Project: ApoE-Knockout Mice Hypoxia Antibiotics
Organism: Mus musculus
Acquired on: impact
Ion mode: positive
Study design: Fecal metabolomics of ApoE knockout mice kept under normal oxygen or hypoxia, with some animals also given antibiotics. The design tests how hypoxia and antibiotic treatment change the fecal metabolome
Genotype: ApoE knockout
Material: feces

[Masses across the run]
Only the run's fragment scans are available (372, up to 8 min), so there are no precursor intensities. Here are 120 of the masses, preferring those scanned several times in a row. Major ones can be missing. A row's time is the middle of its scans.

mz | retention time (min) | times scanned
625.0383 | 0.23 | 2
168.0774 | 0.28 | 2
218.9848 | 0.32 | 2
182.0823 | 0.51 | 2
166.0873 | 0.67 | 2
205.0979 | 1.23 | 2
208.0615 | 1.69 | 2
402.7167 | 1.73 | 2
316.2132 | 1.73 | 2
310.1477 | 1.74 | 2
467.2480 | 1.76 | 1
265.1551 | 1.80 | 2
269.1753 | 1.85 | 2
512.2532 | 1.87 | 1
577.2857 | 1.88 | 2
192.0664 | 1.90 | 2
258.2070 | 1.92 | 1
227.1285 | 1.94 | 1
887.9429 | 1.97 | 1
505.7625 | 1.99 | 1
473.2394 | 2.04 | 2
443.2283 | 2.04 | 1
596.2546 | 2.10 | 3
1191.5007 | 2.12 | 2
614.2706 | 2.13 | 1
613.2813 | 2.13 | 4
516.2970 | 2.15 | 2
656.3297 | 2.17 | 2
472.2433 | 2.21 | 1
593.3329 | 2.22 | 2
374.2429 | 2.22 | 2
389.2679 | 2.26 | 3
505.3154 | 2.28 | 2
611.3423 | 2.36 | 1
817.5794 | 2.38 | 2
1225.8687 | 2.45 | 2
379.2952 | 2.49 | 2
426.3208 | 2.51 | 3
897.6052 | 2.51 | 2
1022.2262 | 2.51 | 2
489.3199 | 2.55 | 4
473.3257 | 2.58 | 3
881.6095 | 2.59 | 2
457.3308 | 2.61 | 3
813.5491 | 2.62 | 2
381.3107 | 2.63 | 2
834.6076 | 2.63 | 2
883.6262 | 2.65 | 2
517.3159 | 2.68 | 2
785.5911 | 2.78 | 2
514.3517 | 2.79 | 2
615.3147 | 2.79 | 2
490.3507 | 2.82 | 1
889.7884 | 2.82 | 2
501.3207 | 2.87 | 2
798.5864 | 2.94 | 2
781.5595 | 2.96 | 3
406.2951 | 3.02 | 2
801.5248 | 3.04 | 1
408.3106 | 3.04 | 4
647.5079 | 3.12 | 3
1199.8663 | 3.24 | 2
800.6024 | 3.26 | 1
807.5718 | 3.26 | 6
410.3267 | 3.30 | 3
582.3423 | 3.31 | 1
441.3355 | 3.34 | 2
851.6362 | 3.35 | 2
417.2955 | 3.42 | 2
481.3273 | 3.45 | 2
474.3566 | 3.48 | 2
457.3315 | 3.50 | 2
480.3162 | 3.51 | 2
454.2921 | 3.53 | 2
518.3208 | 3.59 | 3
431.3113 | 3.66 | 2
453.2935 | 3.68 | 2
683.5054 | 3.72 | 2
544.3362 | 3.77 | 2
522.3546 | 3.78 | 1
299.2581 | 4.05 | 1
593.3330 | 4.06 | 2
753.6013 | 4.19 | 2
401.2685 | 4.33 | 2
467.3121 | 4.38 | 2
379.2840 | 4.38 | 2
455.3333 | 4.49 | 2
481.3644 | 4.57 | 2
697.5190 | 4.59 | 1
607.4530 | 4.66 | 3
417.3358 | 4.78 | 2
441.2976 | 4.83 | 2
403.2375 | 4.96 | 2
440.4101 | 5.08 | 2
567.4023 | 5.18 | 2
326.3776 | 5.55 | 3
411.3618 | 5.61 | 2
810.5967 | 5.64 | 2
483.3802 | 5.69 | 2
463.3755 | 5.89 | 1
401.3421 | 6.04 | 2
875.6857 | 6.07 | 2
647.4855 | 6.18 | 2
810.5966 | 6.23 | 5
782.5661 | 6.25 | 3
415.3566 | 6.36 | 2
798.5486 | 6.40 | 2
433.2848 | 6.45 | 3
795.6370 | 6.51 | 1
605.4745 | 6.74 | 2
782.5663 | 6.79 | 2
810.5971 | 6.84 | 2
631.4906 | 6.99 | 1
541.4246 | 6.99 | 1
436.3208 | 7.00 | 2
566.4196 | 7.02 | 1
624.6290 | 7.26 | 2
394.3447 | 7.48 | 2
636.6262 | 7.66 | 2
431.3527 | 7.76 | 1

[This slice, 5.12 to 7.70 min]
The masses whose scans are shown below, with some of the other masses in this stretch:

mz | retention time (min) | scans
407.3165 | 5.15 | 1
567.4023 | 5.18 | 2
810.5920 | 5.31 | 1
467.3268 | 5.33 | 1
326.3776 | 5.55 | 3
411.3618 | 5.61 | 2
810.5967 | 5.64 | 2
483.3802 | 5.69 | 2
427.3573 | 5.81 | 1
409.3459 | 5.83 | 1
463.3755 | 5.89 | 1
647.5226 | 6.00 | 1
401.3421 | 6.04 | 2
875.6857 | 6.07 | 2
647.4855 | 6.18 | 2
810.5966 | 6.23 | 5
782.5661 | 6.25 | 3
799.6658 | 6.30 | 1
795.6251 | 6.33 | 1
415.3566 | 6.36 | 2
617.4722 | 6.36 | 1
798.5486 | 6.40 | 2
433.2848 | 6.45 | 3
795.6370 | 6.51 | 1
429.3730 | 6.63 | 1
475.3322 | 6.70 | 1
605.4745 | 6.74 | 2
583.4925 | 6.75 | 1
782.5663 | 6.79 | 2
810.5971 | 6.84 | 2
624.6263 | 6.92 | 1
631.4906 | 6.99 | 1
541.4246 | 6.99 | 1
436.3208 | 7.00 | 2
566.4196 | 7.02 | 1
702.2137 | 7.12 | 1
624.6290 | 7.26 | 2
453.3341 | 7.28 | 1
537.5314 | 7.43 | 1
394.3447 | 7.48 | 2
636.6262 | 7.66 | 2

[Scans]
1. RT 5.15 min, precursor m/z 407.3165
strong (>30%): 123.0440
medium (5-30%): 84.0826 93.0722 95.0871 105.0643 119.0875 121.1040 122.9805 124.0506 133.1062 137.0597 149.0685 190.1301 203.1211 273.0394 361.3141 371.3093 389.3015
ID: Tentative composition C25H43O4+. Estimated probability 0.56.
Annotated peaks: m/z 361.3141 C24H41O2+ loss of CH2O2 | m/z 137.0597 C8H9O2+ | m/z 123.0440 C7H7O2+ | m/z 95.0871 C7H11+

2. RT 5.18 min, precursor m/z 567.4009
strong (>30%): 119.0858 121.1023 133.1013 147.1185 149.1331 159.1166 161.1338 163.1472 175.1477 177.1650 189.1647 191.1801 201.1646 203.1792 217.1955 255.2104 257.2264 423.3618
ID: Tentative composition C36H55O5+. This scan alone may not settle the call. Estimated probability 0.82.
Annotated peaks: m/z 423.3618 C30H47O+ | m/z 257.2264 C19H29+ | m/z 255.2104 C19H27+ | m/z 217.1955 C16H25+ | m/z 203.1792 C15H23+ | m/z 201.1646 C15H21+ | m/z 191.1801 C14H23+ | m/z 189.1647 C14H21+ | m/z 177.1650 C13H21+ | m/z 175.1477 C13H19+ | m/z 163.1472 C12H19+ | m/z 161.1338 C12H17+ | m/z 159.1166 C12H15+ | m/z 149.1331 C11H17+ | m/z 147.1185 C11H15+ | m/z 133.1013 C10H13+ | m/z 121.1023 C9H13+ | m/z 119.0858 C9H11+

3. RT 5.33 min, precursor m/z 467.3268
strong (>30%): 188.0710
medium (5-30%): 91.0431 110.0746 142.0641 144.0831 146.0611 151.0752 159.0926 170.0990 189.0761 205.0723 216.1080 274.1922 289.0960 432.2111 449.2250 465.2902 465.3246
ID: A weak lead: FA 18:2 amide of tryptophan, C29H42N2O3, [M+H]+. Estimated probability 0.59.
Annotated peaks: m/z 188.0710 C11H10NO2+ | m/z 159.0926 C10H11N2+ | m/z 151.0752 C9H11O2+ | m/z 146.0611 C9H8NO+ | m/z 142.0641 C10H8N+

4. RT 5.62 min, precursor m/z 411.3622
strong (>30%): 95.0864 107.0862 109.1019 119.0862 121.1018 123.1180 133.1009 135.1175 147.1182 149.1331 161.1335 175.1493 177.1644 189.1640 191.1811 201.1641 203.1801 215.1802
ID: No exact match. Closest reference: Soyaspongenol C, CC1(C)C=CC2(C)CCC3(C)C(=CCC4C5(C)CCC(O)C(C)(CO)C5CCC43C)C2C1 ([M+H]+ 441.3727), shifted by -30.0106 (-CH2O). Likely C29H46O, observed as [M+H]+. The scaffold is a hypothesis.
Annotated peaks: m/z 215.1802 C16H23+ | m/z 203.1801 C15H23+ | m/z 201.1641 C15H21+ | m/z 191.1811 C14H23+ | m/z 189.1640 C14H21+ | m/z 177.1644 C13H21+ | m/z 175.1493 C13H19+ | m/z 161.1335 C12H17+ | m/z 149.1331 C11H17+ | m/z 147.1182 C11H15+ | m/z 135.1175 C10H15+ | m/z 133.1009 C10H13+ | m/z 123.1180 C9H15+ | m/z 121.1018 C9H13+ | m/z 119.0862 C9H11+ | m/z 109.1019 C8H13+ | m/z 107.0862 C8H11+ | m/z 95.0864 C7H11+

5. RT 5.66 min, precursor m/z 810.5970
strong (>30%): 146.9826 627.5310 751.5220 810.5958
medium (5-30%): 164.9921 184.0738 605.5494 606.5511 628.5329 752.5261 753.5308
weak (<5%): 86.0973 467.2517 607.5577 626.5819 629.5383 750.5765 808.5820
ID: Composition C44H86NNaO8P+; not identified further. Estimated probability 0.94. Class: Glycerophospholipids.
Annotated peaks: m/z 810.5958 C44H86NNaO8P+ precursor | m/z 751.5220 C41H77NaO8P+ loss of C3H9N | m/z 750.5765 C42H82NNaO6P+ loss of C2H4O2 | m/z 467.2517 C23H41NaO6P+ | m/z 164.9921 C2H7NaO5P+ | m/z 146.9826 C2H5NaO4P+ | m/z 86.0973 C5H12N+

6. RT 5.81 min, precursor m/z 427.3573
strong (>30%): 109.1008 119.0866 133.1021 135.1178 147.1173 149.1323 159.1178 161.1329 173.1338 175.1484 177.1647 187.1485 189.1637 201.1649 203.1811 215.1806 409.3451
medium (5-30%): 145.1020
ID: Composition C29H47O2+; not identified further. Estimated probability 1.00.
Annotated peaks: m/z 409.3451 C29H45O+ loss of H2O | m/z 215.1806 C16H23+ | m/z 203.1811 C15H23+ | m/z 201.1649 C15H21+ | m/z 189.1637 C14H21+ | m/z 187.1485 C14H19+ | m/z 177.1647 C13H21+ | m/z 175.1484 C13H19+ | m/z 173.1338 C13H17+ | m/z 161.1329 C12H17+ | m/z 159.1178 C12H15+ | m/z 149.1323 C11H17+ | m/z 147.1173 C11H15+ | m/z 145.1020 C11H13+ | m/z 135.1178 C10H15+ | m/z 133.1021 C10H13+ | m/z 119.0866 C9H11+ | m/z 109.1008 C8H13+

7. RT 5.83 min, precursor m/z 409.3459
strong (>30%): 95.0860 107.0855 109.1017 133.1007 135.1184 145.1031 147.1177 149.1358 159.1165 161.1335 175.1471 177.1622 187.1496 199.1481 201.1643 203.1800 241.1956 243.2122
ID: Tentative composition C29H45O+. Possibly formed in the source. Estimated probability 0.62.
Annotated peaks: m/z 243.2122 C18H27+ | m/z 241.1956 C18H25+ | m/z 203.1800 C15H23+ | m/z 201.1643 C15H21+ | m/z 199.1481 C15H19+ | m/z 187.1496 C14H19+ | m/z 175.1471 C13H19+ | m/z 161.1335 C12H17+ | m/z 159.1165 C12H15+ | m/z 147.1177 C11H15+ | m/z 135.1184 C10H15+ | m/z 133.1007 C10H13+ | m/z 109.1017 C8H13+ | m/z 107.0855 C8H11+ | m/z 95.0860 C7H11+

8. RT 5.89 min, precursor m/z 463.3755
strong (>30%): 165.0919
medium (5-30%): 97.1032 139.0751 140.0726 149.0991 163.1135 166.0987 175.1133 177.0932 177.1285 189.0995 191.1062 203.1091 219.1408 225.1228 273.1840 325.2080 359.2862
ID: Tentative composition C29H51O4+. Estimated probability 0.56.
Annotated peaks: m/z 191.1062 C12H15O2+ | m/z 177.1285 C12H17O+ | m/z 175.1133 C12H15O+ | m/z 165.0919 C10H13O2+ | m/z 163.1135 C11H15O+ | m/z 139.0751 C8H11O2+

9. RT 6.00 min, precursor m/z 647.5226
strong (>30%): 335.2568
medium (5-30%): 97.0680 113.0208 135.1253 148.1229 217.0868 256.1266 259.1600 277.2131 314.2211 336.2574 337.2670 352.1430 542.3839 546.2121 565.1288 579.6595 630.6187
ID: Tentative composition C38H72NaO6+. Estimated probability 0.65.
Annotated peaks: m/z 277.2131 C16H30NaO2+ | m/z 113.0208 C3H6NaO3+

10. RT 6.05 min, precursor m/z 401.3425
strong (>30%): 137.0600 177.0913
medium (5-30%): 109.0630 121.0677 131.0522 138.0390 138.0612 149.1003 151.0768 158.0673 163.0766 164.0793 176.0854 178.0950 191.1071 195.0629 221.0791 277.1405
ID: Likely formula C27H44O2 ([M+H]+, ion C27H45O2+). This scan alone may not settle the call. Estimated probability 0.76.
Structure candidates for C27H44O2 [M+H]+, most likely first: 2,8-dimethyl-2-(4,8,12-trimethyltridecyl)chromen-6-ol, Cc1cc(O)cc2c1OC(C)(CCCC(C)CCCC(C)CCCC(C)C)C=C2 16% | CC(=CCCC(C)CCCC1(C)CCc2cc(O)cc(C)c2O1)CCCC(C)C 9% | CC(C)=CCCC(C)CCCC(C)CCCC1(C)CCc2cc(O)cc(C)c2O1 8% | CC(=CCCC1(C)CCc2cc(O)cc(C)c2O1)CCCC(C)CCCC(C)C 6% | not listed 61%
Annotated peaks: m/z 191.1071 C12H15O2+ | m/z 177.0913 C11H13O2+ | m/z 163.0766 C10H11O2+ | m/z 151.0768 C9H11O2+ | m/z 137.0600 C8H9O2+

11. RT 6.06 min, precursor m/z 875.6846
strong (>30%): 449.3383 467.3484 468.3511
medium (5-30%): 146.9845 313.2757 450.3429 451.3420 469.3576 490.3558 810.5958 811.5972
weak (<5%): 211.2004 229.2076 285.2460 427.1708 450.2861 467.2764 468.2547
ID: Tentative composition C58H92NaO4+. This ion alone may not settle the call. Estimated probability 0.77.
Annotated peaks: m/z 467.3484 C29H48NaO3+ | m/z 449.3383 C29H46NaO2+ | m/z 313.2757 C19H37O3+

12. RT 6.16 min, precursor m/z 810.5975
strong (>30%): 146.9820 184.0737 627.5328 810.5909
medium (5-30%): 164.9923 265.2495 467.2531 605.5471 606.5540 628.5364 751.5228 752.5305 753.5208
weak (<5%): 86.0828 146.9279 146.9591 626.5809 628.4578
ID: Composition C44H86NNaO8P+; not identified further. Estimated probability 0.95.
Annotated peaks: m/z 751.5228 C41H77NaO8P+ loss of C3H9N | m/z 467.2531 C23H41NaO6P+ | m/z 265.2495 C16H34NaO+ | m/z 164.9923 C2H7NaO5P+ | m/z 146.9820 C2H5NaO4P+

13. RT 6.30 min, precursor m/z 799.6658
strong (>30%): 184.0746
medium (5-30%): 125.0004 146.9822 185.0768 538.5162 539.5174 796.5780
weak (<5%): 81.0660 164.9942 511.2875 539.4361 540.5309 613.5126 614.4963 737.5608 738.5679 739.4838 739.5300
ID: Probably SM 41:2;O2, C46H91N2O6P, as [M+H]+. Estimated probability 0.76.
Annotated peaks: m/z 539.5174 C33H67N2O3+ | m/z 125.0004 C2H6O4P+

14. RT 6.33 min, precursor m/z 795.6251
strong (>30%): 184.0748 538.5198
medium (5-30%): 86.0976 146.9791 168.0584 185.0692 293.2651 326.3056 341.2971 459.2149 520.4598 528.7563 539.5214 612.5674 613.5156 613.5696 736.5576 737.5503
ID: Mass differences fit C3H9N to 736.5576. By mass alone: 86.0976 C5H12N+. No confident formula. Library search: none.

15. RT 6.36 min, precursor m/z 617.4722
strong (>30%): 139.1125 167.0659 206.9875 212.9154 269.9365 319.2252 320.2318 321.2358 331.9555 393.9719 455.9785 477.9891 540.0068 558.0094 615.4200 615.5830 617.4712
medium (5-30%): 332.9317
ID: Tentative composition C36H66NaO6+. This scan alone may not settle the call. Some main peaks are unassigned, so the spectrum may be mixed.

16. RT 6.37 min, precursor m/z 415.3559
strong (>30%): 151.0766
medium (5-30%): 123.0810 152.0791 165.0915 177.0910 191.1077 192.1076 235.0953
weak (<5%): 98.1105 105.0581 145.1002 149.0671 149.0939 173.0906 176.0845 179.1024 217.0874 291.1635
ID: Tentative composition C28H47O2+. Estimated probability 0.87.
Structure candidates for C28H46O2 [M+H]+, most likely first: CC(C)=CCCC(C)CCCC(C)CCCC1(C)CCc2cc(O)c(C)c(C)c2O1 28% | CC(C)=CCCC(C)CCCC(C)CCCC1(C)CCc2c(C)c(O)cc(C)c2O1 13% | not listed 59%
Annotated peaks: m/z 191.1077 C12H15O2+ | m/z 177.0910 C11H13O2+ | m/z 165.0915 C10H13O2+ | m/z 151.0766 C9H11O2+ | m/z 145.1002 C11H13+ | m/z 123.0810 C8H11O+

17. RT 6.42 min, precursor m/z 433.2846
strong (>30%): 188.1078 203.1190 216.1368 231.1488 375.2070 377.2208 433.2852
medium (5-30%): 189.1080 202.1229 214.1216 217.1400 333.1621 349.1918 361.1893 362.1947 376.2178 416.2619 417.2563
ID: Composition C28H37N2O2+; not identified further. Estimated probability 0.95. Class: Quinolines and derivatives.
Annotated peaks: m/z 433.2852 C28H37N2O2+ precursor | m/z 417.2563 C27H33N2O2+ loss of CH4 | m/z 416.2619 C28H34NO2+ loss of NH3 | m/z 377.2208 C24H29N2O2+ loss of C4H8 | m/z 375.2070 C24H27N2O2+ loss of C4H10 | m/z 361.1893 C23H25N2O2+ loss of C5H12 | m/z 349.1918 C22H25N2O2+ loss of C6H12 | m/z 333.1621 C21H21N2O2+ | m/z 231.1488 C14H19N2O+ | m/z 214.1216 C14H16NO+ | m/z 203.1190 C12H15N2O+ | m/z 202.1229 C13H16NO+ | m/z 188.1078 C12H14NO+

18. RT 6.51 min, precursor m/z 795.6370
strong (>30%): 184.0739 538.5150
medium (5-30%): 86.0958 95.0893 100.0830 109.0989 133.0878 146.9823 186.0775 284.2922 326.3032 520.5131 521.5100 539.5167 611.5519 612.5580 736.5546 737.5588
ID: Probably SM 41:4;O2, C46H87N2O6P, as [M+H]+. Estimated probability 0.76.
Annotated peaks: m/z 737.5588 C42H78N2O6P+ loss of C4H10 | m/z 520.5131 C34H66NO2+ | m/z 184.0739 C5H15NO4P+ | m/z 86.0958 C5H12N+

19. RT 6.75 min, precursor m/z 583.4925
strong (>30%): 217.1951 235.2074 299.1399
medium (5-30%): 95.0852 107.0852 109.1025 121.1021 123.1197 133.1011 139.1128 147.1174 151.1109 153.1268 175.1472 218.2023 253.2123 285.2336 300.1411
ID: By mass alone: 147.1174 C11H15+, 121.1021 C9H13+, 109.1025 C8H13+. No confident formula. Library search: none.

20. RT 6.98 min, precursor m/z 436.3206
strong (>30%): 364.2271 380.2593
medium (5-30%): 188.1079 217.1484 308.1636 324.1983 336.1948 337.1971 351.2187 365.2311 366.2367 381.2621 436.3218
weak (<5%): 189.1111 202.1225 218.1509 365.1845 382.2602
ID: Mass differences fit C4H8 to 380.2593. Ranked ion formulas (unconfirmed): C29H42NO2+ 0.72. The first would be C29H41NO2 as [M+H]+. Under C29H42NO2+: assigned product ions: 380.2593 C25H34NO2+, 364.2271 C24H30NO2+, 336.1948 C22H26NO2+, 324.1983 C21H26NO2+, 308.1636 C20H22NO2+, 188.1079 C12H14NO+. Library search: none.

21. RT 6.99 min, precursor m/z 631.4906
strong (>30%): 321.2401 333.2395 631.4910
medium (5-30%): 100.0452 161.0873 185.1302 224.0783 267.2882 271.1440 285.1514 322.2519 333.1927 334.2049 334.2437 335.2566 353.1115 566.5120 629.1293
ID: Tentative composition C37H68NaO6+. Estimated probability 0.52.
Annotated peaks: m/z 631.4910 C37H68NaO6+ precursor | m/z 333.2395 C19H34NaO3+ | m/z 321.2401 C18H34NaO3+

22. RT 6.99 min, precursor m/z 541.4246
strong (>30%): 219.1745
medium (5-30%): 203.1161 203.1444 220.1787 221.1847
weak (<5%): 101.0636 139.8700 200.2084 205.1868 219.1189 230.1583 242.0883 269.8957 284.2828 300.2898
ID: Tentative composition C35H57O4+. This scan alone may not settle the call. Estimated probability 0.77.
Annotated peaks: m/z 219.1745 C15H23O+ | m/z 203.1444 C14H19O+

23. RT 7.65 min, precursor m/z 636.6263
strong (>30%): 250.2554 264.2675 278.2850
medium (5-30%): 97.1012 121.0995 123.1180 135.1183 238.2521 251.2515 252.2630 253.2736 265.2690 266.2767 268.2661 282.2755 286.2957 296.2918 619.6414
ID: Probably Cer 41:1;O2, C41H81NO3, as [M+H]+. Estimated probability 0.76.
Annotated peaks: m/z 278.2850 C19H36N+ | m/z 268.2661 C17H34NO+ | m/z 264.2675 C18H34N+ | m/z 250.2554 C17H32N+ | m/z 238.2521 C16H32N+ | m/z 135.1183 C10H15+ | m/z 123.1180 C9H15+ | m/z 97.1012 C7H13+

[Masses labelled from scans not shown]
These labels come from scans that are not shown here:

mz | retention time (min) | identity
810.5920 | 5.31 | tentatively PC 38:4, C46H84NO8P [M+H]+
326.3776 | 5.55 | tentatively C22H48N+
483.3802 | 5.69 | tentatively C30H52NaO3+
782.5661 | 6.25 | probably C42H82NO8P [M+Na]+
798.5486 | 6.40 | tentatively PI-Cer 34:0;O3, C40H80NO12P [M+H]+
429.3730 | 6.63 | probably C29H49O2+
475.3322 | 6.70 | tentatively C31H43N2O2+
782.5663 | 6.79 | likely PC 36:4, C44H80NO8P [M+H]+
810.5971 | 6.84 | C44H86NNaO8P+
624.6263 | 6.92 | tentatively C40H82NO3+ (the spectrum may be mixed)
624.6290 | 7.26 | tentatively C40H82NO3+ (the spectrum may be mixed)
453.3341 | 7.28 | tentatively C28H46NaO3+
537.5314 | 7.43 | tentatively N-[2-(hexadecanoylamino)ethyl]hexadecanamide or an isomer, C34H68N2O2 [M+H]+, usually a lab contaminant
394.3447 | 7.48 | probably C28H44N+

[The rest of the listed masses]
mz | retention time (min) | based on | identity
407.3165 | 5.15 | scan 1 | tentatively C25H43O4+
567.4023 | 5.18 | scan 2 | tentatively C36H55O5+
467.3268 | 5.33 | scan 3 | tentatively FA 18:2 amide of tryptophan, C29H42N2O3 [M+H]+
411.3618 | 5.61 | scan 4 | probably C29H46O [M+H]+
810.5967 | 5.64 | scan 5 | C44H86NNaO8P+
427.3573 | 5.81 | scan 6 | C29H47O2+
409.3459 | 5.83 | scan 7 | tentatively C29H45O+
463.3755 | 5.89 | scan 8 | tentatively C29H51O4+
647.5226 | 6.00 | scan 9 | tentatively C38H72NaO6+
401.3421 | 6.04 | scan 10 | probably C27H44O2 [M+H]+
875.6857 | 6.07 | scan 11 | tentatively C58H92NaO4+
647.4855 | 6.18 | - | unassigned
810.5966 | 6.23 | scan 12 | C44H86NNaO8P+
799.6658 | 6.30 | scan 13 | likely SM 41:2;O2, C46H91N2O6P [M+H]+
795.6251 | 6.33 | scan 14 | unassigned
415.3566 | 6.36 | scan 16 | tentatively C28H47O2+
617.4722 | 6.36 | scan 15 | tentatively C36H66NaO6+ (the spectrum may be mixed)
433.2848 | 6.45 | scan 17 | C28H37N2O2+
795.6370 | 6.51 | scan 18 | likely SM 41:4;O2, C46H87N2O6P [M+H]+
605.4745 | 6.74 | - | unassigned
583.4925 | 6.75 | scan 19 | unassigned
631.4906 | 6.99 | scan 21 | tentatively C37H68NaO6+
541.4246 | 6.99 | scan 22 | tentatively C35H57O4+
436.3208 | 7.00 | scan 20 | unassigned
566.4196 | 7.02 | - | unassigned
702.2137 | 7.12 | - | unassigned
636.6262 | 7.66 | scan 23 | likely Cer 41:1;O2, C41H81NO3 [M+H]+